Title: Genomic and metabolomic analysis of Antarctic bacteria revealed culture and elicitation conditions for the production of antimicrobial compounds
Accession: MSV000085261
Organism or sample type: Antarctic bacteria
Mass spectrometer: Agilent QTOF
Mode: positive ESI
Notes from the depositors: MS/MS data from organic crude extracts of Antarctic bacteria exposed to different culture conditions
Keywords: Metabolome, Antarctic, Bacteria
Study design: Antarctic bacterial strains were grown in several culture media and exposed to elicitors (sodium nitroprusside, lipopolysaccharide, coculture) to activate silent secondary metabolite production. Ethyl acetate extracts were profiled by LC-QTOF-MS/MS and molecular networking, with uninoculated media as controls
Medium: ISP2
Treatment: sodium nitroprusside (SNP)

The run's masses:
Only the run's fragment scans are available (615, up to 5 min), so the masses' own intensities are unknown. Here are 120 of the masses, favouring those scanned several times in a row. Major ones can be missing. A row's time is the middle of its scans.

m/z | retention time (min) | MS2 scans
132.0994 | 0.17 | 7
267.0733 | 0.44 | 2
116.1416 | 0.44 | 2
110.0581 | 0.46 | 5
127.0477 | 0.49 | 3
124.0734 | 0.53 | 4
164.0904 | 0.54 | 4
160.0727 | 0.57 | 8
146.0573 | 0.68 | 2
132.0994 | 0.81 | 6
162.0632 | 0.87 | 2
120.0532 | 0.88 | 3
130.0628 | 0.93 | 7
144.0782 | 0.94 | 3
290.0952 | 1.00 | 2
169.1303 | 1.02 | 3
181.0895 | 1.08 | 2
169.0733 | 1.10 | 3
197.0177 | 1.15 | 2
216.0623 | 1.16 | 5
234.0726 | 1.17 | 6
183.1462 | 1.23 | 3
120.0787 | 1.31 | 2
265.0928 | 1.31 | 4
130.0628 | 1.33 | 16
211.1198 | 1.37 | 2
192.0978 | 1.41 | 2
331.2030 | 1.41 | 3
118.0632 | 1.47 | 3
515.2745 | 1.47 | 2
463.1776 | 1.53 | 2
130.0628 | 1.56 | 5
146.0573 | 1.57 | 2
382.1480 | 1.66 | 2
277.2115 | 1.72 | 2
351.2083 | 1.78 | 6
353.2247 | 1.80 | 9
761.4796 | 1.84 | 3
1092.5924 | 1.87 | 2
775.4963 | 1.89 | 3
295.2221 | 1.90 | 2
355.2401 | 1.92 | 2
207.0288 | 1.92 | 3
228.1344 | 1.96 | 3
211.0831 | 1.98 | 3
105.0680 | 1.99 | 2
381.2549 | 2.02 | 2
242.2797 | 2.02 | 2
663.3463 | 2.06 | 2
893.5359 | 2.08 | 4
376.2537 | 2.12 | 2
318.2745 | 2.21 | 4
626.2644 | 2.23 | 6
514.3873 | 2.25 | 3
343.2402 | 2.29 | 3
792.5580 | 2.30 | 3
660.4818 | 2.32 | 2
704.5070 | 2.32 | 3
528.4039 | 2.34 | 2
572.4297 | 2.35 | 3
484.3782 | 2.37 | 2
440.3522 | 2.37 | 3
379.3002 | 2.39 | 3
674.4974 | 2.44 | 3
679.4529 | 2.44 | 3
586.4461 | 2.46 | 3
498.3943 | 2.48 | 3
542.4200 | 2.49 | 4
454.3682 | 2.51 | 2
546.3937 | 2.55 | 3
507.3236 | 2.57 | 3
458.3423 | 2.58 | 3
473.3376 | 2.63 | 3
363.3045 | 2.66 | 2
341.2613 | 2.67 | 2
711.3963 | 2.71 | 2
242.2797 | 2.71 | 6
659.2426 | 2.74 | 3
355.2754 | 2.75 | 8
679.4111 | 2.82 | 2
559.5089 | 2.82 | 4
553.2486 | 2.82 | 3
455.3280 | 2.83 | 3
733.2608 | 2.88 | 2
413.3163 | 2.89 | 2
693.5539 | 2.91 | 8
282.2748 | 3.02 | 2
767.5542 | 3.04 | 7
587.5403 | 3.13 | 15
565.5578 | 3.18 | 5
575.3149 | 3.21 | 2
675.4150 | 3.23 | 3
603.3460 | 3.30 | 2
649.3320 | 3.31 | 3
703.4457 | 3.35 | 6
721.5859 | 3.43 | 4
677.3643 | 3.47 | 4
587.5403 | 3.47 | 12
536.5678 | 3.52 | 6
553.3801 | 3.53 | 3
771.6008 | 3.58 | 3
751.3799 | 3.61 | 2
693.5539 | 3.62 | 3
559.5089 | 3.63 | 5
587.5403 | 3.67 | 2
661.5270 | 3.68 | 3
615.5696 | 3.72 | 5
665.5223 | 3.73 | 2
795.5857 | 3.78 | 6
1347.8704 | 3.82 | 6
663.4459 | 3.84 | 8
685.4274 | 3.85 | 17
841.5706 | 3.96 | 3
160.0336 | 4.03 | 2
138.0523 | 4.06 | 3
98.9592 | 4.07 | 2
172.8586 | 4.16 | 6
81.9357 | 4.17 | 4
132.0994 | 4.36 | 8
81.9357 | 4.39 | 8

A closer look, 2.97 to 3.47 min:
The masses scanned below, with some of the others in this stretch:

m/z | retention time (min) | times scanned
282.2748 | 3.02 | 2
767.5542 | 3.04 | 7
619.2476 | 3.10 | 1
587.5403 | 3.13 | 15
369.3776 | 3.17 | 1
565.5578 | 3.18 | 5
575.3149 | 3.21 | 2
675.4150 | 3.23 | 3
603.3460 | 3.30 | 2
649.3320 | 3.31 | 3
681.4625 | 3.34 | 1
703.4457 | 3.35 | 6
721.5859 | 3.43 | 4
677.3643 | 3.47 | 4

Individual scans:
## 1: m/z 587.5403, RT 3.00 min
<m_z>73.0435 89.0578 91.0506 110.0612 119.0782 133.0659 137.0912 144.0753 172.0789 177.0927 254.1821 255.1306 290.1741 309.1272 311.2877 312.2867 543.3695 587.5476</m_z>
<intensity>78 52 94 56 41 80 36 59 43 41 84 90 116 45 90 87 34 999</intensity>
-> Best ion formula, uncertain: C36H72N2NaO2+. This ion alone may not settle the call.

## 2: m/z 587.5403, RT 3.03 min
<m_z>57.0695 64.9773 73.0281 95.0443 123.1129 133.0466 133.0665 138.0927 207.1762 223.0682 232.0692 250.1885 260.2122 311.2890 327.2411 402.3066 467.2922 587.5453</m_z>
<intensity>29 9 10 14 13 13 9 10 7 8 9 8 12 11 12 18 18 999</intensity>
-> Best ion formula, uncertain: C36H72N2NaO2+. This ion alone may not settle the call.

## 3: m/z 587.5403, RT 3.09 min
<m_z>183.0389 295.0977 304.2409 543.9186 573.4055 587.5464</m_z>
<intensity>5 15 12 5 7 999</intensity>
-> Best ion formula, uncertain: C36H72N2NaO2+. This ion alone may not settle the call.

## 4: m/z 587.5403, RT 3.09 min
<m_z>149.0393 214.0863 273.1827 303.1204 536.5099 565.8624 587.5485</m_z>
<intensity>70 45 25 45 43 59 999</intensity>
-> Best ion formula, uncertain: C36H72N2NaO2+. This ion alone may not settle the call.

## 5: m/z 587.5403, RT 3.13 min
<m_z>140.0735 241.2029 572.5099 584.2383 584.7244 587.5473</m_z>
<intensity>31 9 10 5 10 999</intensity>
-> Composition C36H72N2NaO2+; not identified further. This ion alone may not settle the call.

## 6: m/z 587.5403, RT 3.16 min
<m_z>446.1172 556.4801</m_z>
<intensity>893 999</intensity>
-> Composition C36H72N2NaO2+; not identified further. This ion alone may not settle the call.

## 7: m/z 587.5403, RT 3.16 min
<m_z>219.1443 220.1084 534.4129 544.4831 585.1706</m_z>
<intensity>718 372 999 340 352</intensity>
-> Composition C36H72N2NaO2+; not identified further. This ion alone may not settle the call.

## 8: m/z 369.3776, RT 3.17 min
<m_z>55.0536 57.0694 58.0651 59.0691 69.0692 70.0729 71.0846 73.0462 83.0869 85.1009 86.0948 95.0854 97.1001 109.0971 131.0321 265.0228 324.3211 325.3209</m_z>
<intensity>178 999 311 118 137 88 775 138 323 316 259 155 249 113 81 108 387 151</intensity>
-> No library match. No formula scored well. Losses from the precursor: C2H7N to 324.3211. Small ions: 97.1001 C7H13+, 95.0854 C7H11+, 86.0948 C5H12N+, 85.1009 C6H13+, 71.0846 C5H11+, 69.0692 C5H9+, 58.0651 C3H8N+, 57.0694 C4H9+, 55.0536 C4H7+.

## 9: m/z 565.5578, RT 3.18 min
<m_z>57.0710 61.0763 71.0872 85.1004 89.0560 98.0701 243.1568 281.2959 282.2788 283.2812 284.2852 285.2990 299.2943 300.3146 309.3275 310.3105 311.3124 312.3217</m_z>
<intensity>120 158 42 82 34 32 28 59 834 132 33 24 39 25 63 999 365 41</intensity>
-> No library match. No formula scored well. Small ions: 85.1004 C6H13+, 61.0763 C2H9N2+, 57.0710 C4H9+.

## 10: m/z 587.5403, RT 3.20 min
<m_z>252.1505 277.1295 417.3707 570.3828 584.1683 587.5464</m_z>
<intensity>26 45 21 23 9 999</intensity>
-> Best ion formula, uncertain: C36H72N2NaO2+. This ion alone may not settle the call.

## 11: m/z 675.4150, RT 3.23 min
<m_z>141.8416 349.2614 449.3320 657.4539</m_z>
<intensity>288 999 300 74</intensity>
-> Best ion formula, uncertain: C40H60NaO7+. This scan alone may not settle the call.

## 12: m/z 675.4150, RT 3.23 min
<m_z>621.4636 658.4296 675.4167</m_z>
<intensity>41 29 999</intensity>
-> Best ion formula, uncertain: C40H60NaO7+. This scan alone may not settle the call.

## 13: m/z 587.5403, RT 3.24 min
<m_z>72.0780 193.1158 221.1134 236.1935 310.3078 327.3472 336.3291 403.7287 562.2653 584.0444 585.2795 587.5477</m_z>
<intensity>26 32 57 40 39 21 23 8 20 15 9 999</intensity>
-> Composition C36H72N2NaO2+; not identified further. This ion alone may not settle the call.

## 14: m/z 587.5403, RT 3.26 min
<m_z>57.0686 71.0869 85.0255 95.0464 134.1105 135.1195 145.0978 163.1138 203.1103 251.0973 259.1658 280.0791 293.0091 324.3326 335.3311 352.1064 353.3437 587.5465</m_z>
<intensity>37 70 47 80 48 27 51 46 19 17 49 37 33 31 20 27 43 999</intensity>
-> [M+Na]+ of C36H72N2O2; a weak lead is N-[2-(hexadecanoylamino)ethyl]octadecanamide, CCCCCCCCCCCCCCCCCC(=O)NCCNC(=O)CCCCCCCCCCCCCCC or something close to it. This ion alone may not settle the call. Confidence 0.67.
Annotated peaks:
  587.5465 C36H72N2NaO2+ (precursor)
  353.3437 C23H45O2+
  335.3311 C23H43O+
  95.0464 C4H8NaO+
  85.0255 C2H6NaO2+
  71.0869 C5H11+
  57.0686 C4H9+

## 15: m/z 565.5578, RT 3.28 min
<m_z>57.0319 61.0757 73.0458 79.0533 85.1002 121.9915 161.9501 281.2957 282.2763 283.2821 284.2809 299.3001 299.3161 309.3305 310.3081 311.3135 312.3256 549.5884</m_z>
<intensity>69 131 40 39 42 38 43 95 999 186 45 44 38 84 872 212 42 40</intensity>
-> Appears at about the same time as scan 14, and together they fit one molecule, C36H72N2O2, as [M+Na]+ there and [M+H]+ here. Likely N-[2-(hexadecanoylamino)ethyl]octadecanamide, CCCCCCCCCCCCCCCCCC(=O)NCCNC(=O)CCCCCCCCCCCCCCC or a close isomer (C36H72N2O2, [M+H]+). Confidence 0.71.
Annotated peaks:
  312.3256 C20H42NO+
  310.3081 C20H40NO+
  282.2763 C18H36NO+
  281.2957 C18H37N2+
  85.1002 C6H13+
  61.0757 C2H9N2+
  57.0319 C3H5O+

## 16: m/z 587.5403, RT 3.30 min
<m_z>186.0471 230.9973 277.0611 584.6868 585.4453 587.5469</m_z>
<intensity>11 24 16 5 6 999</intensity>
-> Comes out with scan 15, and together they fit one molecule, C36H72N2O2, as [M+H]+ there and [M+Na]+ here. That would make the ion C36H72N2NaO2+.

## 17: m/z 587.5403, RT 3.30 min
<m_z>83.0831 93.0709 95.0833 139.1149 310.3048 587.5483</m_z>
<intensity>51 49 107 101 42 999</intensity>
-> Elutes with scan 15, and together they fit one molecule, C36H72N2O2, as [M+H]+ there and [M+Na]+ here. That would make the ion C36H72N2NaO2+.

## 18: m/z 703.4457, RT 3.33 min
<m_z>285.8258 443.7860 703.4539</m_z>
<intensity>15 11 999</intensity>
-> Best ion formula, uncertain: C42H64NaO7+. This scan alone may not settle the call.

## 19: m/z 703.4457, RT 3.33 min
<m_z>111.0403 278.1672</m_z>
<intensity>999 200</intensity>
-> Likely formula C42H64O7 ([M+Na]+, ion C42H64NaO7+). This scan alone may not settle the call. Confidence 0.73.
Annotated peaks:
  111.0403 C4H8NaO2+
Candidates for C42H64O7 [M+Na]+, with the chance of each:
  CCCCCCCCCCCCCCCCCC(=O)OCC(O)C1OC(c2ccc(C)c(C)c2)OC2COC(c3ccc(C)c(C)c3)OC21 (0.35)
  other (0.65)

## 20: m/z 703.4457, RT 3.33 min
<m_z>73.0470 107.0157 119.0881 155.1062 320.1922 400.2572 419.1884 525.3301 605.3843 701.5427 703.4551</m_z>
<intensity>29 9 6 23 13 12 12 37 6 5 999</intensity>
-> Likely formula C42H64O7 ([M+Na]+, ion C42H64NaO7+). This scan alone may not settle the call. Confidence 0.72.
Annotated peaks:
  703.4551 C42H64NaO7+ (precursor)
  525.3301 C34H46NaO3+
  155.1062 C9H15O2+
Candidates for C42H64O7 [M+Na]+, with the chance of each:
  CCCCCCCCCCCCCCCCCC(=O)OCC(O)C1OC(c2ccc(C)c(C)c2)OC2COC(c3ccc(C)c(C)c3)OC21 (0.35)
  other (0.65)

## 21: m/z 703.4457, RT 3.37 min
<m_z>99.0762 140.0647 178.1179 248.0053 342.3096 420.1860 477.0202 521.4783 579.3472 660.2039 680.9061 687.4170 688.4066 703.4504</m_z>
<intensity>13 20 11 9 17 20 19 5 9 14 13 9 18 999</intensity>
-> Best ion formula, uncertain: C42H64NaO7+. This scan alone may not settle the call.

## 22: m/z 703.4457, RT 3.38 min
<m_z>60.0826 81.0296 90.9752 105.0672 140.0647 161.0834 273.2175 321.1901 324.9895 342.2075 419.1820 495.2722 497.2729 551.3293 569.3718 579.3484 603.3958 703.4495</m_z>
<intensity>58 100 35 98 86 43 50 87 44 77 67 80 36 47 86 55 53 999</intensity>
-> Best ion formula, uncertain: C42H64NaO7+. This scan alone may not settle the call. Confidence 0.69.
Annotated peaks:
  703.4495 C42H64NaO7+ (precursor)
  603.3958 C37H56NaO5+
  419.1820 C24H28NaO5+
  321.1901 C15H29O7+
  273.2175 C17H30NaO+
  81.0296 C3H6NaO+
Candidates for C42H64O7 [M+Na]+, with the chance of each:
  CCCCCCCCCCCCCCCCCC(=O)OCC(O)C1OC(c2ccc(C)c(C)c2)OC2COC(c3ccc(C)c(C)c3)OC21 (0.31)
  other (0.69)

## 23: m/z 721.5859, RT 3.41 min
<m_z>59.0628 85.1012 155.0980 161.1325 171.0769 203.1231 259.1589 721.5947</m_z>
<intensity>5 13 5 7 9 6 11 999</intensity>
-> Best ion formula, uncertain: C51H77O2+. This scan alone may not settle the call.

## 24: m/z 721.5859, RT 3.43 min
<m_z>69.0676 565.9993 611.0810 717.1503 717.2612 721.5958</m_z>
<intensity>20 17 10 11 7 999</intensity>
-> Best ion formula, uncertain: C51H77O2+. This scan alone may not settle the call.

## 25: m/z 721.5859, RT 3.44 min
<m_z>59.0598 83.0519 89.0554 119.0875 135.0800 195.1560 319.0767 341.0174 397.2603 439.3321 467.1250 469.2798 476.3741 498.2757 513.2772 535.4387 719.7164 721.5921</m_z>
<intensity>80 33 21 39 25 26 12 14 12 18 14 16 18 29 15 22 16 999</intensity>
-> Best ion formula, uncertain: C51H77O2+. This scan alone may not settle the call.

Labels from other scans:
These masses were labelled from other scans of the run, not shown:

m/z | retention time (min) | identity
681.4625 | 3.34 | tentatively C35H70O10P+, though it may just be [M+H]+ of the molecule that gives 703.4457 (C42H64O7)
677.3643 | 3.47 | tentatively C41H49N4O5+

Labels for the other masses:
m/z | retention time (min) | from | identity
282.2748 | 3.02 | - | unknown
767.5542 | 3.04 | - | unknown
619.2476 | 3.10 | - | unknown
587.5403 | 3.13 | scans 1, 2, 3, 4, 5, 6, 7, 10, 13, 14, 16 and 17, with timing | probably [M+Na]+ of the molecule that gives 565.5578 (likely N-[2-(hexadecanoylamino)ethyl]octadecanamide or an isomer), usually a lab contaminant
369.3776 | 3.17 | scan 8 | unknown
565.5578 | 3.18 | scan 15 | likely N-[2-(hexadecanoylamino)ethyl]octadecanamide or an isomer, C36H72N2O2 [M+H]+, usually a lab contaminant
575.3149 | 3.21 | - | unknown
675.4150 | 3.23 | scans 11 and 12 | tentatively C40H60NaO7+
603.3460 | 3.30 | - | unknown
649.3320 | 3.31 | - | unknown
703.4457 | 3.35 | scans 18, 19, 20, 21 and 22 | probably C42H64O7 [M+Na]+
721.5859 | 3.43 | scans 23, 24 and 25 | tentatively C51H77O2+

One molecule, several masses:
- At 3.18 min, 2 masses probably come from one molecule, likely N-[2-(hexadecanoylamino)ethyl]octadecanamide or an isomer (C36H72N2O2), usually a lab contaminant: 565.5578 [M+H]+ and 587.5403 [M+Na]+.